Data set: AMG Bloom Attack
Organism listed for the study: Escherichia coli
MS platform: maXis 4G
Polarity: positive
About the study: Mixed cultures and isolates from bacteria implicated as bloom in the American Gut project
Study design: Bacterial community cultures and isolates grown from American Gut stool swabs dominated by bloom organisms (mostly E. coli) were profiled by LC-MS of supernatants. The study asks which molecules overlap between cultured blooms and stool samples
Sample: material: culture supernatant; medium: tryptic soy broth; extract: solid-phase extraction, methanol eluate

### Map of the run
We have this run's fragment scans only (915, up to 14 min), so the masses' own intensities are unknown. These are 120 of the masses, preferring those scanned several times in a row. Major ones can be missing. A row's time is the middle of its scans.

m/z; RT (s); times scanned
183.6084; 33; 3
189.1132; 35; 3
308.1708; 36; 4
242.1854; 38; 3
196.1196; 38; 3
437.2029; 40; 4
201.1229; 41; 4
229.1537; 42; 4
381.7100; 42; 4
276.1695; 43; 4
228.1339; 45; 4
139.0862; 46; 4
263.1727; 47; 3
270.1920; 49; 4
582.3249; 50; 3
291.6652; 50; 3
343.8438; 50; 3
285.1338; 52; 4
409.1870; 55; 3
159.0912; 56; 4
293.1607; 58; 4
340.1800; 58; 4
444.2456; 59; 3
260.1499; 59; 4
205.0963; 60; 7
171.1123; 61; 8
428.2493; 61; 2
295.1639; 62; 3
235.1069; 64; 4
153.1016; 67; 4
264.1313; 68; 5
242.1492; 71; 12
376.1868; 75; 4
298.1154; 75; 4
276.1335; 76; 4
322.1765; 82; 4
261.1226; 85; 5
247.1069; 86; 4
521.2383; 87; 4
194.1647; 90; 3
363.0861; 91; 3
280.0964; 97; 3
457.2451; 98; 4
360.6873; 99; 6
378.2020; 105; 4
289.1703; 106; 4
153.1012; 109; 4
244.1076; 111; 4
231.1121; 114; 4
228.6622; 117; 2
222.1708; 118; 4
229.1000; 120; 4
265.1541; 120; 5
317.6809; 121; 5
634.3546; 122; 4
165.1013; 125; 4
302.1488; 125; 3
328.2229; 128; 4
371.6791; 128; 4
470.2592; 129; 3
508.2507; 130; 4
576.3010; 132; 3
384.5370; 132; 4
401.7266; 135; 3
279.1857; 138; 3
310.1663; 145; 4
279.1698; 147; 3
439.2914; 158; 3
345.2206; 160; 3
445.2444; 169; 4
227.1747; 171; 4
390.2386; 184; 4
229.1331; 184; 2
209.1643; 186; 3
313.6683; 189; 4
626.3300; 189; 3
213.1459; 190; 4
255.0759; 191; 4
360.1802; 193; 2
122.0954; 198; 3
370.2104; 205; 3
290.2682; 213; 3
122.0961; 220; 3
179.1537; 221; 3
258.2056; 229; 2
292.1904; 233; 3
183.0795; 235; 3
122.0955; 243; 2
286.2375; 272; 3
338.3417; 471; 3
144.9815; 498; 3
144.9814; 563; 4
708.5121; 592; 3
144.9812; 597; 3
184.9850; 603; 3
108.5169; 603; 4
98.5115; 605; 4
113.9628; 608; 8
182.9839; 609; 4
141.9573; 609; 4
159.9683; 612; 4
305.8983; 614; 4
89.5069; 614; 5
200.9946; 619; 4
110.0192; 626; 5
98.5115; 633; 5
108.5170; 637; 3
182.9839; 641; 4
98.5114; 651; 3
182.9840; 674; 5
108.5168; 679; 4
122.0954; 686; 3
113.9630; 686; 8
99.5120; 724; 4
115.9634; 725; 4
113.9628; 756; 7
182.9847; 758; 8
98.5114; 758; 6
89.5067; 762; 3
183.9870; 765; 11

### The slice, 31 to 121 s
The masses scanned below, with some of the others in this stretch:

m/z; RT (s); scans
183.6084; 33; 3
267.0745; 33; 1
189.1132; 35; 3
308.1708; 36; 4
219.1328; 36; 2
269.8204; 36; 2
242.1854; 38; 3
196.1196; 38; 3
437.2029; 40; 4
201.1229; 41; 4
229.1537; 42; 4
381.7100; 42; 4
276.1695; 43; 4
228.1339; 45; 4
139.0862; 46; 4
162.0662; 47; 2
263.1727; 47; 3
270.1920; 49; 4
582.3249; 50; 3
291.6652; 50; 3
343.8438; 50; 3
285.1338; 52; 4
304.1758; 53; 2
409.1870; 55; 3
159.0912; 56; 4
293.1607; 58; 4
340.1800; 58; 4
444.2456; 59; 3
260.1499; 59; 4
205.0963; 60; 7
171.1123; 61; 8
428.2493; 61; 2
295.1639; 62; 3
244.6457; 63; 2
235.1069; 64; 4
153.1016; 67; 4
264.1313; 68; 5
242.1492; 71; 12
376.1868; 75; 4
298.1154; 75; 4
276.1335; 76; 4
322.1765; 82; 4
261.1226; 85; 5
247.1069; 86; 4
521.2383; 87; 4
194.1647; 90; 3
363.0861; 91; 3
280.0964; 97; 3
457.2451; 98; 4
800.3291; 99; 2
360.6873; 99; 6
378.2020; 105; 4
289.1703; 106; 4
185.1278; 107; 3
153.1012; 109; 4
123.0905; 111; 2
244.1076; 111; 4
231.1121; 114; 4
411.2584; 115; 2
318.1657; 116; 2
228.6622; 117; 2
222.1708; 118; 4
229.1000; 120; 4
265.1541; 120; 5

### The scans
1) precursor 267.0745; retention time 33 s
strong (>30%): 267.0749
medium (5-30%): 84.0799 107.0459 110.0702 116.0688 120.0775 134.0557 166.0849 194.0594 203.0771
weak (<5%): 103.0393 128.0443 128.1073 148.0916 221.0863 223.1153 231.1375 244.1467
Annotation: Tentative composition C10H16N2NaO3S+. Another ion of the same compound would help confirm this. Estimated probability 0.66.
Annotated peaks:
267.0749: C10H16N2NaO3S+ precursor
203.0771: C9H12N2NaO2+ loss of CH4OS
194.0594: C8H13NNaOS+ loss of C2H3NO2
166.0849: C9H12NO2+
134.0557: C6H9NNaO+
128.1073: C7H14NO+
120.0775: C6H11NNa+
116.0688: C5H10NO2+
103.0393: C4H7O3+
84.0799: C5H10N+

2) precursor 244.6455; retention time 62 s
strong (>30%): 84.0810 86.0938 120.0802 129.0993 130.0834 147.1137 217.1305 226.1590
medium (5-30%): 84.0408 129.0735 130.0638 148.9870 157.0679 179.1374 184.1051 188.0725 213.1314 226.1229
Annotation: No confident match or formula.

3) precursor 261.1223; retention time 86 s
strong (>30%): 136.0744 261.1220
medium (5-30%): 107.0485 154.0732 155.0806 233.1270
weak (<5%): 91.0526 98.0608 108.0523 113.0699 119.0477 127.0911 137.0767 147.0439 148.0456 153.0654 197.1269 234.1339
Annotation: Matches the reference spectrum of cyclo(tyrosyl-prolyl). Formula C14H16N2O3, ion [M+H]+, structure O=C1C(Cc2ccc(O)cc2)N=C(O)C2CCCN12. Compound class: Organic acids and derivatives > Carboxylic acids and derivatives.
Annotated peaks:
261.1220: C14H17N2O3+ precursor
233.1270: C13H17N2O2+ loss of CO
155.0806: C7H11N2O2+ (*C1N=C(O)C2CCCN2C1=O)
153.0654: C7H9N2O2+ (*C1N=C(O)C2CCCN2C1=O)
147.0439: C9H7O2+
136.0744: C8H10NO+ tyrosine immonium
119.0477: C8H7O+
113.0699: C5H9N2O+
107.0485: C7H7O+ hydroxybenzyl
98.0608: C5H8NO+
91.0526: C7H7+ benzyl/tropylium

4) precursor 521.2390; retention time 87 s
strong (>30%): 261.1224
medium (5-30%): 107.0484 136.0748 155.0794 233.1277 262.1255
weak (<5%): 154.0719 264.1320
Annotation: Comes out with scan 3, and the two masses fit one molecule, C14H16N2O3, as [M+H]+ there and [2M+H]+ here. The ion is then C28H33N4O6+.
Annotated peaks:
261.1224: C14H17N2O3+
233.1277: C13H17N2O2+
155.0794: C7H11N2O2+
154.0719: C4H12NO5+
136.0748: C8H10NO+
107.0484: C7H7O+

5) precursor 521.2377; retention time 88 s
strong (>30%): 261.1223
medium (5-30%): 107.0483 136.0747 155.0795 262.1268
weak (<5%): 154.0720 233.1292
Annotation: Elutes with scan 3, and together they fit one molecule, C14H16N2O3, as [M+H]+ there and [2M+H]+ here. That would make the ion C28H33N4O6+.
Annotated peaks:
261.1223: C14H17N2O3+
155.0795: C7H11N2O2+
136.0747: C8H10NO+
107.0483: C7H7O+

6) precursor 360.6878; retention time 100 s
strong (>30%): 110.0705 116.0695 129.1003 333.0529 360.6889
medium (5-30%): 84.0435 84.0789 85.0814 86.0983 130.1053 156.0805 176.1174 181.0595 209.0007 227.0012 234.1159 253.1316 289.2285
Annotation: By mass alone: 156.0805 C11H10N+, 116.0695 C5H10NO2+, 84.0789 C5H10N+.

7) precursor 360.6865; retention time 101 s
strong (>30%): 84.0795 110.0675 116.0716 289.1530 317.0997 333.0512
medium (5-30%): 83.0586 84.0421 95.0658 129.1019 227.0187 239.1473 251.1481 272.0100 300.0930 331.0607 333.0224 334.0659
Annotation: By mass alone: 116.0716 C5H10NO2+, 84.0795 C5H10N+.

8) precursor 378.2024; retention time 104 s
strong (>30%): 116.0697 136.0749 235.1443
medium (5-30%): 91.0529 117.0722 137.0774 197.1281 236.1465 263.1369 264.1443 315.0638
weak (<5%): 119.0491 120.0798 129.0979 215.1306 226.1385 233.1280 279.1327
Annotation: C19H28N3O5+; most likely C19H27N3O5 as [M+H]+. No structure assigned. Estimated probability 0.95. Likely class: Carboxylic acids and derivatives.
Candidates for C19H27N3O5 [M+H]+, with the chance of each:
Val-Tyr-Pro, CC(C)C(N)C(=O)NC(Cc1ccc(O)cc1)C(=O)N1CCCC1C(=O)O, p=0.27
Tyr-Val-Pro, CC(C)C(NC(=O)C(N)Cc1ccc(O)cc1)C(=O)N1CCCC1C(=O)O, p=0.20
other, p=0.53
Annotated peaks:
263.1369: C14H19N2O3+
235.1443: C13H19N2O2+
233.1280: C13H17N2O2+
197.1281: C10H17N2O2+
136.0749: C8H10NO+
119.0491: C8H7O+
116.0697: C5H10NO2+
91.0529: C7H7+

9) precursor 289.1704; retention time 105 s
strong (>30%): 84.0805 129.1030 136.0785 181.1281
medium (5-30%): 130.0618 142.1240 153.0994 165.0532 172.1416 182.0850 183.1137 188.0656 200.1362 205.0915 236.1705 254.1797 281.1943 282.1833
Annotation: By mass alone: 129.1030 C6H13N2O+, 84.0805 C5H10N+.

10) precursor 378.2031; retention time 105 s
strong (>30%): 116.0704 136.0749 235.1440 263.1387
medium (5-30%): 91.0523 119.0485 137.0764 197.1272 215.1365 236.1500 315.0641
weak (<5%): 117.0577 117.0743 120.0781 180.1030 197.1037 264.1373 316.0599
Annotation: C19H28N3O5+; most likely C19H27N3O5 as [M+H]+. No structure assigned. Estimated probability 0.94. Likely class: Carboxylic acids and derivatives.
Candidates for C19H27N3O5 [M+H]+, with the chance of each:
Val-Tyr-Pro, CC(C)C(N)C(=O)NC(Cc1ccc(O)cc1)C(=O)N1CCCC1C(=O)O, p=0.27
Tyr-Val-Pro, CC(C)C(NC(=O)C(N)Cc1ccc(O)cc1)C(=O)N1CCCC1C(=O)O, p=0.20
other, p=0.53
Annotated peaks:
264.1373: C18H18NO+
263.1387: C14H19N2O3+
235.1440: C13H19N2O2+
215.1365: C10H19N2O3+
197.1272: C10H17N2O2+
180.1030: C10H14NO2+
136.0749: C8H10NO+
119.0485: C8H7O+
116.0704: C5H10NO2+
91.0523: C7H7+

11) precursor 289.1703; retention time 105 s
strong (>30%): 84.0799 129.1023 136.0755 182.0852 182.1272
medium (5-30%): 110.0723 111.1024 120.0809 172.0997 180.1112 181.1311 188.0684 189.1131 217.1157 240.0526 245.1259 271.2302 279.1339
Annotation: By mass alone: 120.0809 C8H10N+, 84.0799 C5H10N+.

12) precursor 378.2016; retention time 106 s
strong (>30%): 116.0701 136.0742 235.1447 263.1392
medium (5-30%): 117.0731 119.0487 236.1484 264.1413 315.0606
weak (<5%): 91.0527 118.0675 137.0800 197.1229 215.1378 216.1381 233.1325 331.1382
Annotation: Tentatively Tyr-Val-Pro, CC(C)C(NC(=O)C(N)Cc1ccc(O)cc1)C(=O)N1CCCC1C(=O)O or a related isomer (C19H27N3O5, [M+H]+). Estimated probability 0.70. Likely class: Carboxylic acids and derivatives.
Annotated peaks:
263.1392: C14H19N2O3+
215.1378: C10H19N2O3+
136.0742: C8H10NO+
119.0487: C8H7O+
116.0701: C5H10NO2+
91.0527: C7H7+

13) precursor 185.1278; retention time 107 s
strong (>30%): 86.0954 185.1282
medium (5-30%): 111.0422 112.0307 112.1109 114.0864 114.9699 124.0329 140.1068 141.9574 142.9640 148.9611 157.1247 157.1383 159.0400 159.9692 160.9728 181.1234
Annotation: Tentative composition C9H17N2O2+.

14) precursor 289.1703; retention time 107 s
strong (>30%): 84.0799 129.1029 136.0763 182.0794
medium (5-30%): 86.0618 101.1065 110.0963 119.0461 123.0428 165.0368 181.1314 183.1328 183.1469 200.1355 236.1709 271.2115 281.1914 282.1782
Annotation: By mass alone: 129.1029 C6H13N2O+, 110.0963 C7H12N+, 101.1065 C5H13N2+, 84.0799 C5H10N+.

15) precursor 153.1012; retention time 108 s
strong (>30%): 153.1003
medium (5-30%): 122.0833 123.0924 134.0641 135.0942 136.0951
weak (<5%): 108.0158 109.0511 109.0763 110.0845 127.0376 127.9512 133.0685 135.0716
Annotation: Composition C8H13N2O+; not identified further. This scan alone may not settle the call.

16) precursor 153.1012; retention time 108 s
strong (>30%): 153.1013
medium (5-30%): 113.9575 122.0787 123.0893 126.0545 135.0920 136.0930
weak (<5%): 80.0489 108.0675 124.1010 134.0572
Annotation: Tentative composition C8H13N2O+. This scan alone may not settle the call.

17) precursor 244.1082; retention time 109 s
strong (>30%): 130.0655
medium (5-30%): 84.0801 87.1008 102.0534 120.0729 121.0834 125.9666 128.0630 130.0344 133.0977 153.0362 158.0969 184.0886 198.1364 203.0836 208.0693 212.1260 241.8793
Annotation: Tentative composition C13H14N3O2+. Estimated probability 0.59.
Annotated peaks:
158.0969: C11H12N+ loss of C2H2N2O2
130.0655: C9H8N+
102.0534: C4H8NO2+
84.0801: C5H10N+

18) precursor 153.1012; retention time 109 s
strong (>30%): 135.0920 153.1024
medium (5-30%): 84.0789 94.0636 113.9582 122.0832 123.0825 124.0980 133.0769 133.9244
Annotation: Tentative composition C8H13N2O+. Estimated probability 0.51.
Candidates for C8H12N2O [M+H]+, with the chance of each:
2,3,3a,4,5,8a-hexahydro-1H-pyrrolo[3,2-c]azepin-8-one, O=C1C=CNCC2CCNC12, p=0.17
(3,5,6-trimethylpyrazin-2-yl)methanol, Cc1nc(C)c(CO)nc1C, p=0.05
other, p=0.78
Annotated peaks:
153.1024: C8H13N2O+ precursor
135.0920: C8H11N2+ loss of H2O
94.0636: C6H8N+ loss of C2H5NO
84.0789: C5H10N+ loss of C3H3NO

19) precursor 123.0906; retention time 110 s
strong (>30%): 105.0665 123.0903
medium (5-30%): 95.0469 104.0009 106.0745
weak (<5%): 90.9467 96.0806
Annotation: C7H11N2+; most likely C7H10N2 as [M+H]+. No structure assigned.

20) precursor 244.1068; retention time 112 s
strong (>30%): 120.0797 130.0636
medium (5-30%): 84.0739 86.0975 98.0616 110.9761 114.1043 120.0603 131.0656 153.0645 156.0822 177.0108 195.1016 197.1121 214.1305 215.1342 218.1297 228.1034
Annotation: Tentative composition C13H14N3O2+. This scan alone may not settle the call. Estimated probability 0.69.
Annotated peaks:
153.0645: C7H9N2O2+ loss of C6H5N
130.0636: C9H8N+
120.0797: C8H10N+

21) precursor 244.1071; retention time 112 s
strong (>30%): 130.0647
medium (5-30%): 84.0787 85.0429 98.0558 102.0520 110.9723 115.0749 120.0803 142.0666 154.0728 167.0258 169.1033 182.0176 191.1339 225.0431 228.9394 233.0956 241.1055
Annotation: Tentative composition C13H14N3O2+. This scan alone may not settle the call. Estimated probability 0.68.
Annotated peaks:
130.0647: C9H8N+
120.0803: C8H10N+
84.0787: C5H10N+

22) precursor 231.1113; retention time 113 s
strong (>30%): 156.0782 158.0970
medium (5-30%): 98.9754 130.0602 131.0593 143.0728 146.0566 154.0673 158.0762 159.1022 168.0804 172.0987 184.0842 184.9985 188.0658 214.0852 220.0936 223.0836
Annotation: [M+H]+ of C13H14N2O2, probably Tetrahydroharman-3-carboxylic acid, CC1NC(C(=O)O)Cc2c1[nH]c1ccccc21. Estimated probability 0.81. Likely class: Harmala alkaloids.
Candidates for C13H14N2O2 [M+H]+, with the chance of each:
Tetrahydroharman-3-carboxylic acid, CC1NC(C(=O)O)Cc2c1[nH]c1ccccc21, p=0.81
other, p=0.19
Annotated peaks:
214.0852: C13H12NO2+ loss of NH3
168.0804: C12H10N+ loss of CH5NO2
158.0970: C11H12N+ loss of C2H3NO2
131.0593: C8H7N2+

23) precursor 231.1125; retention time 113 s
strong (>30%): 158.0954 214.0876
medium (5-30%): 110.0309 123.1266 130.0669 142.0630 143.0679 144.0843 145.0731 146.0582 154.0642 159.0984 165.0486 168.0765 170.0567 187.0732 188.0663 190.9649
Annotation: C13H15N2O2+; most likely C13H14N2O2 as [M+H]+. No structure assigned. Estimated probability 0.82.
Candidates for C13H14N2O2 [M+H]+, with the chance of each:
Tetrahydroharman-3-carboxylic acid, CC1NC(C(=O)O)Cc2c1[nH]c1ccccc21, p=0.35
other, p=0.65
Annotated peaks:
214.0876: C13H12NO2+ loss of NH3
187.0732: C12H11O2+ loss of CH4N2
158.0954: C11H12N+ loss of C2H3NO2
154.0642: C11H8N+ loss of C2H7NO2
146.0582: C9H8NO+ loss of C4H7NO
142.0630: C10H8N+ loss of C3H7NO2

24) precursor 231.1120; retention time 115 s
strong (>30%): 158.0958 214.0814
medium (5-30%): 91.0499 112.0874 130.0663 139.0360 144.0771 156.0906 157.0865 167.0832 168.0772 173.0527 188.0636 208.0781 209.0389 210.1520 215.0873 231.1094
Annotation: C13H15N2O2+; most likely C13H14N2O2 as [M+H]+. No structure assigned.

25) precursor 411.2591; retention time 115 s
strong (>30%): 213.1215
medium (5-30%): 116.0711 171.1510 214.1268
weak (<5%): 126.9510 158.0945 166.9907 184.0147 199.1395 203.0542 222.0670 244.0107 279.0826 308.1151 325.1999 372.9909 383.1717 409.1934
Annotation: [M+H]+ of C20H34N4O5; probably CC(C)C(N)C(=O)NC(C(=O)N1CCCC1C(=O)N1CCCC1C(=O)O)C(C)C or a near isomer. Estimated probability 0.74. Likely class: Polypeptides.
Annotated peaks:
213.1215: C10H17N2O3+
203.0542: C9H7N4O2+
116.0711: C5H10NO2+

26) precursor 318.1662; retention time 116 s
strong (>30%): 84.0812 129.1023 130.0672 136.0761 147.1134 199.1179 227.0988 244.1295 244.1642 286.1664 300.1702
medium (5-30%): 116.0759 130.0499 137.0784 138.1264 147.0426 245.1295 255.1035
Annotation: Composition C13H24N3O6+; not identified further. Possibly formed in the source. Estimated probability 0.90.
Annotated peaks:
244.1642: C11H22N3O3+ loss of C2H2O3
147.1134: C6H15N2O2+
147.0426: C9H7O2+
138.1264: C9H16N+
136.0761: C8H10NO+
130.0499: C5H8NO3+
129.1023: C6H13N2O+
84.0812: C5H10N+

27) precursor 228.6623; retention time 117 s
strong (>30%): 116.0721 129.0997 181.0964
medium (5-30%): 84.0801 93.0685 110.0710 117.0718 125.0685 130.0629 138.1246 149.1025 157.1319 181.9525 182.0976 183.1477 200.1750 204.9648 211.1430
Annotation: Unassigned.

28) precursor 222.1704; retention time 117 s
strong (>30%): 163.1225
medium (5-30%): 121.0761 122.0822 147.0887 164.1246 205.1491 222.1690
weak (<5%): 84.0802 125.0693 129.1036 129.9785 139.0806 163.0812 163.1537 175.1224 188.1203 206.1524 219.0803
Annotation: C11H20N5+; most likely C11H19N5 as [M+H]+. No structure assigned. This scan alone may not settle the call. Estimated probability 0.89.
Annotated peaks:
222.1690: C11H20N5+ precursor
163.1225: C10H15N2+ loss of CH5N3
121.0761: C7H9N2+

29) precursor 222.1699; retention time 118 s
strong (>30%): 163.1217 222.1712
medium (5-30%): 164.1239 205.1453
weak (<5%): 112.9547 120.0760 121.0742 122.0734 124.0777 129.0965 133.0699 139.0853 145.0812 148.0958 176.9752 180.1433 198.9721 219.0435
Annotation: C11H20N5+; most likely C11H19N5 as [M+H]+. No structure assigned. This scan alone may not settle the call. Estimated probability 0.88.
Annotated peaks:
222.1712: C11H20N5+ precursor
205.1453: C11H17N4+ loss of NH3
163.1217: C10H15N2+ loss of CH5N3

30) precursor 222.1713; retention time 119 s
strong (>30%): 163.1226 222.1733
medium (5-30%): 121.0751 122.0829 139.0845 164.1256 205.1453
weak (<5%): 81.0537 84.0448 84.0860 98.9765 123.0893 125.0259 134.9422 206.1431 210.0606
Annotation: C11H20N5+; most likely C11H19N5 as [M+H]+. No structure assigned. This scan alone may not settle the call. Estimated probability 0.89.
Annotated peaks:
205.1453: C11H17N4+ loss of NH3
163.1226: C10H15N2+ loss of CH5N3
121.0751: C7H9N2+

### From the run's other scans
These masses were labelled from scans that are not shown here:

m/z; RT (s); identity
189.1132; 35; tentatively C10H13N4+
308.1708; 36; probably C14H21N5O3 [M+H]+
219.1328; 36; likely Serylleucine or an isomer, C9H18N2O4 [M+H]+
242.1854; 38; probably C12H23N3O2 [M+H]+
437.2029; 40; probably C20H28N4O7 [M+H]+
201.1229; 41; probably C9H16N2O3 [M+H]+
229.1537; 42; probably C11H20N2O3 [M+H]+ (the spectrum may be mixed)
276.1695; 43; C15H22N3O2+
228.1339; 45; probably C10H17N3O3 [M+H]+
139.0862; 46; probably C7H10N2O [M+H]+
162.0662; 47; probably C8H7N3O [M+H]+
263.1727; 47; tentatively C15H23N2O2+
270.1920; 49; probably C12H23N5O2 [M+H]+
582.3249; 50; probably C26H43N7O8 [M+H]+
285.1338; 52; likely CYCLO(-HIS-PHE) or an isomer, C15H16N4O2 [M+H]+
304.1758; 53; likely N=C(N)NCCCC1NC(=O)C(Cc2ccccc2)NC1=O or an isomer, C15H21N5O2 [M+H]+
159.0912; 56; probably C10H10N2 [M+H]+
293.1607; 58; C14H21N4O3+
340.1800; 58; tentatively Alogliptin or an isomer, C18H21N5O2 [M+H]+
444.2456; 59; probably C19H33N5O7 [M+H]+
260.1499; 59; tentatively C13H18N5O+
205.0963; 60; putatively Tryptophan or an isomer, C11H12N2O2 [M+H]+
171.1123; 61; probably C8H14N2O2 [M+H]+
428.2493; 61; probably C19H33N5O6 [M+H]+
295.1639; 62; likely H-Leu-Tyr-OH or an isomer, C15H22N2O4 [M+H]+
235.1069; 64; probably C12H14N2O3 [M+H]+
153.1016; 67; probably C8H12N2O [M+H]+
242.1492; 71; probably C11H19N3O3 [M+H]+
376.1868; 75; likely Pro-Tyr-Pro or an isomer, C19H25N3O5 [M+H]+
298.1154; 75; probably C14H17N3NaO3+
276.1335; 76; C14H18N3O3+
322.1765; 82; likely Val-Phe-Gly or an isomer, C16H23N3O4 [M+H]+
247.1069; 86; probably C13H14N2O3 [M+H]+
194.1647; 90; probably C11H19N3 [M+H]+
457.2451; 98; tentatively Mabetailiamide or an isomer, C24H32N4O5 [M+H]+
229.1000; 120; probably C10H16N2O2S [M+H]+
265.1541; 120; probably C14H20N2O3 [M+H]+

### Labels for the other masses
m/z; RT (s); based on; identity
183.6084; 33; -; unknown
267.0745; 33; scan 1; tentatively C10H16N2NaO3S+
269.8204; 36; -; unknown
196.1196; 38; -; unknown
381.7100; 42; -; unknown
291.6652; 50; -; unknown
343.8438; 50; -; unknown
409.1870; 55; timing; probably [2M+H]+ of the molecule that gives 205.0963 (putatively Tryptophan or an isomer)
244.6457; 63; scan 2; unknown
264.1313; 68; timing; probably [M+Na]+ of the molecule that gives 242.1492 (C11H19N3O3)
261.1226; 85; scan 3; putatively cyclo(tyrosyl-prolyl), C14H16N2O3 [M+H]+
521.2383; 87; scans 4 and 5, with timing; probably [2M+H]+ of the molecule that gives 261.1226 (putatively cyclo(tyrosyl-prolyl))
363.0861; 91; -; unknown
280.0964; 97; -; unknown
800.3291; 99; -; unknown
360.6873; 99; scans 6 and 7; unknown
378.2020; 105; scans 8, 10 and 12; tentatively Tyr-Val-Pro or an isomer, C19H27N3O5 [M+H]+
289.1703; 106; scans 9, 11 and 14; unknown
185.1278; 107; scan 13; tentatively C9H17N2O2+
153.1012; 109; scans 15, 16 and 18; probably C8H13N2O+
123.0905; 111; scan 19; probably C7H10N2 [M+H]+
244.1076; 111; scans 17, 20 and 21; tentatively C13H14N3O2+
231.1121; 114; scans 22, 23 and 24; likely Tetrahydroharman-3-carboxylic acid, C13H14N2O2 [M+H]+
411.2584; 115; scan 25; likely CC(C)C(N)C(=O)NC(C(=O)N1CCCC1C(=O)N1CCCC1C(=O)O)C(C)C or an isomer, C20H34N4O5 [M+H]+
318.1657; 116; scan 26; probably C13H24N3O6+
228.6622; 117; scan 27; unknown
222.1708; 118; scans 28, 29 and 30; probably C11H19N5 [M+H]+

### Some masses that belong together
- At 60 s, 2 masses probably come from one molecule, putatively Tryptophan or an isomer (C11H12N2O2): 205.0963 [M+H]+ and 409.1870 [2M+H]+.
- At 71 s, 2 masses probably come from one molecule, C11H19N3O3: 242.1492 [M+H]+ and 264.1313 [M+Na]+.
- At 85 s, 2 masses probably come from one molecule, putatively cyclo(tyrosyl-prolyl) (C14H16N2O3): 261.1226 [M+H]+ and 521.2383 [2M+H]+.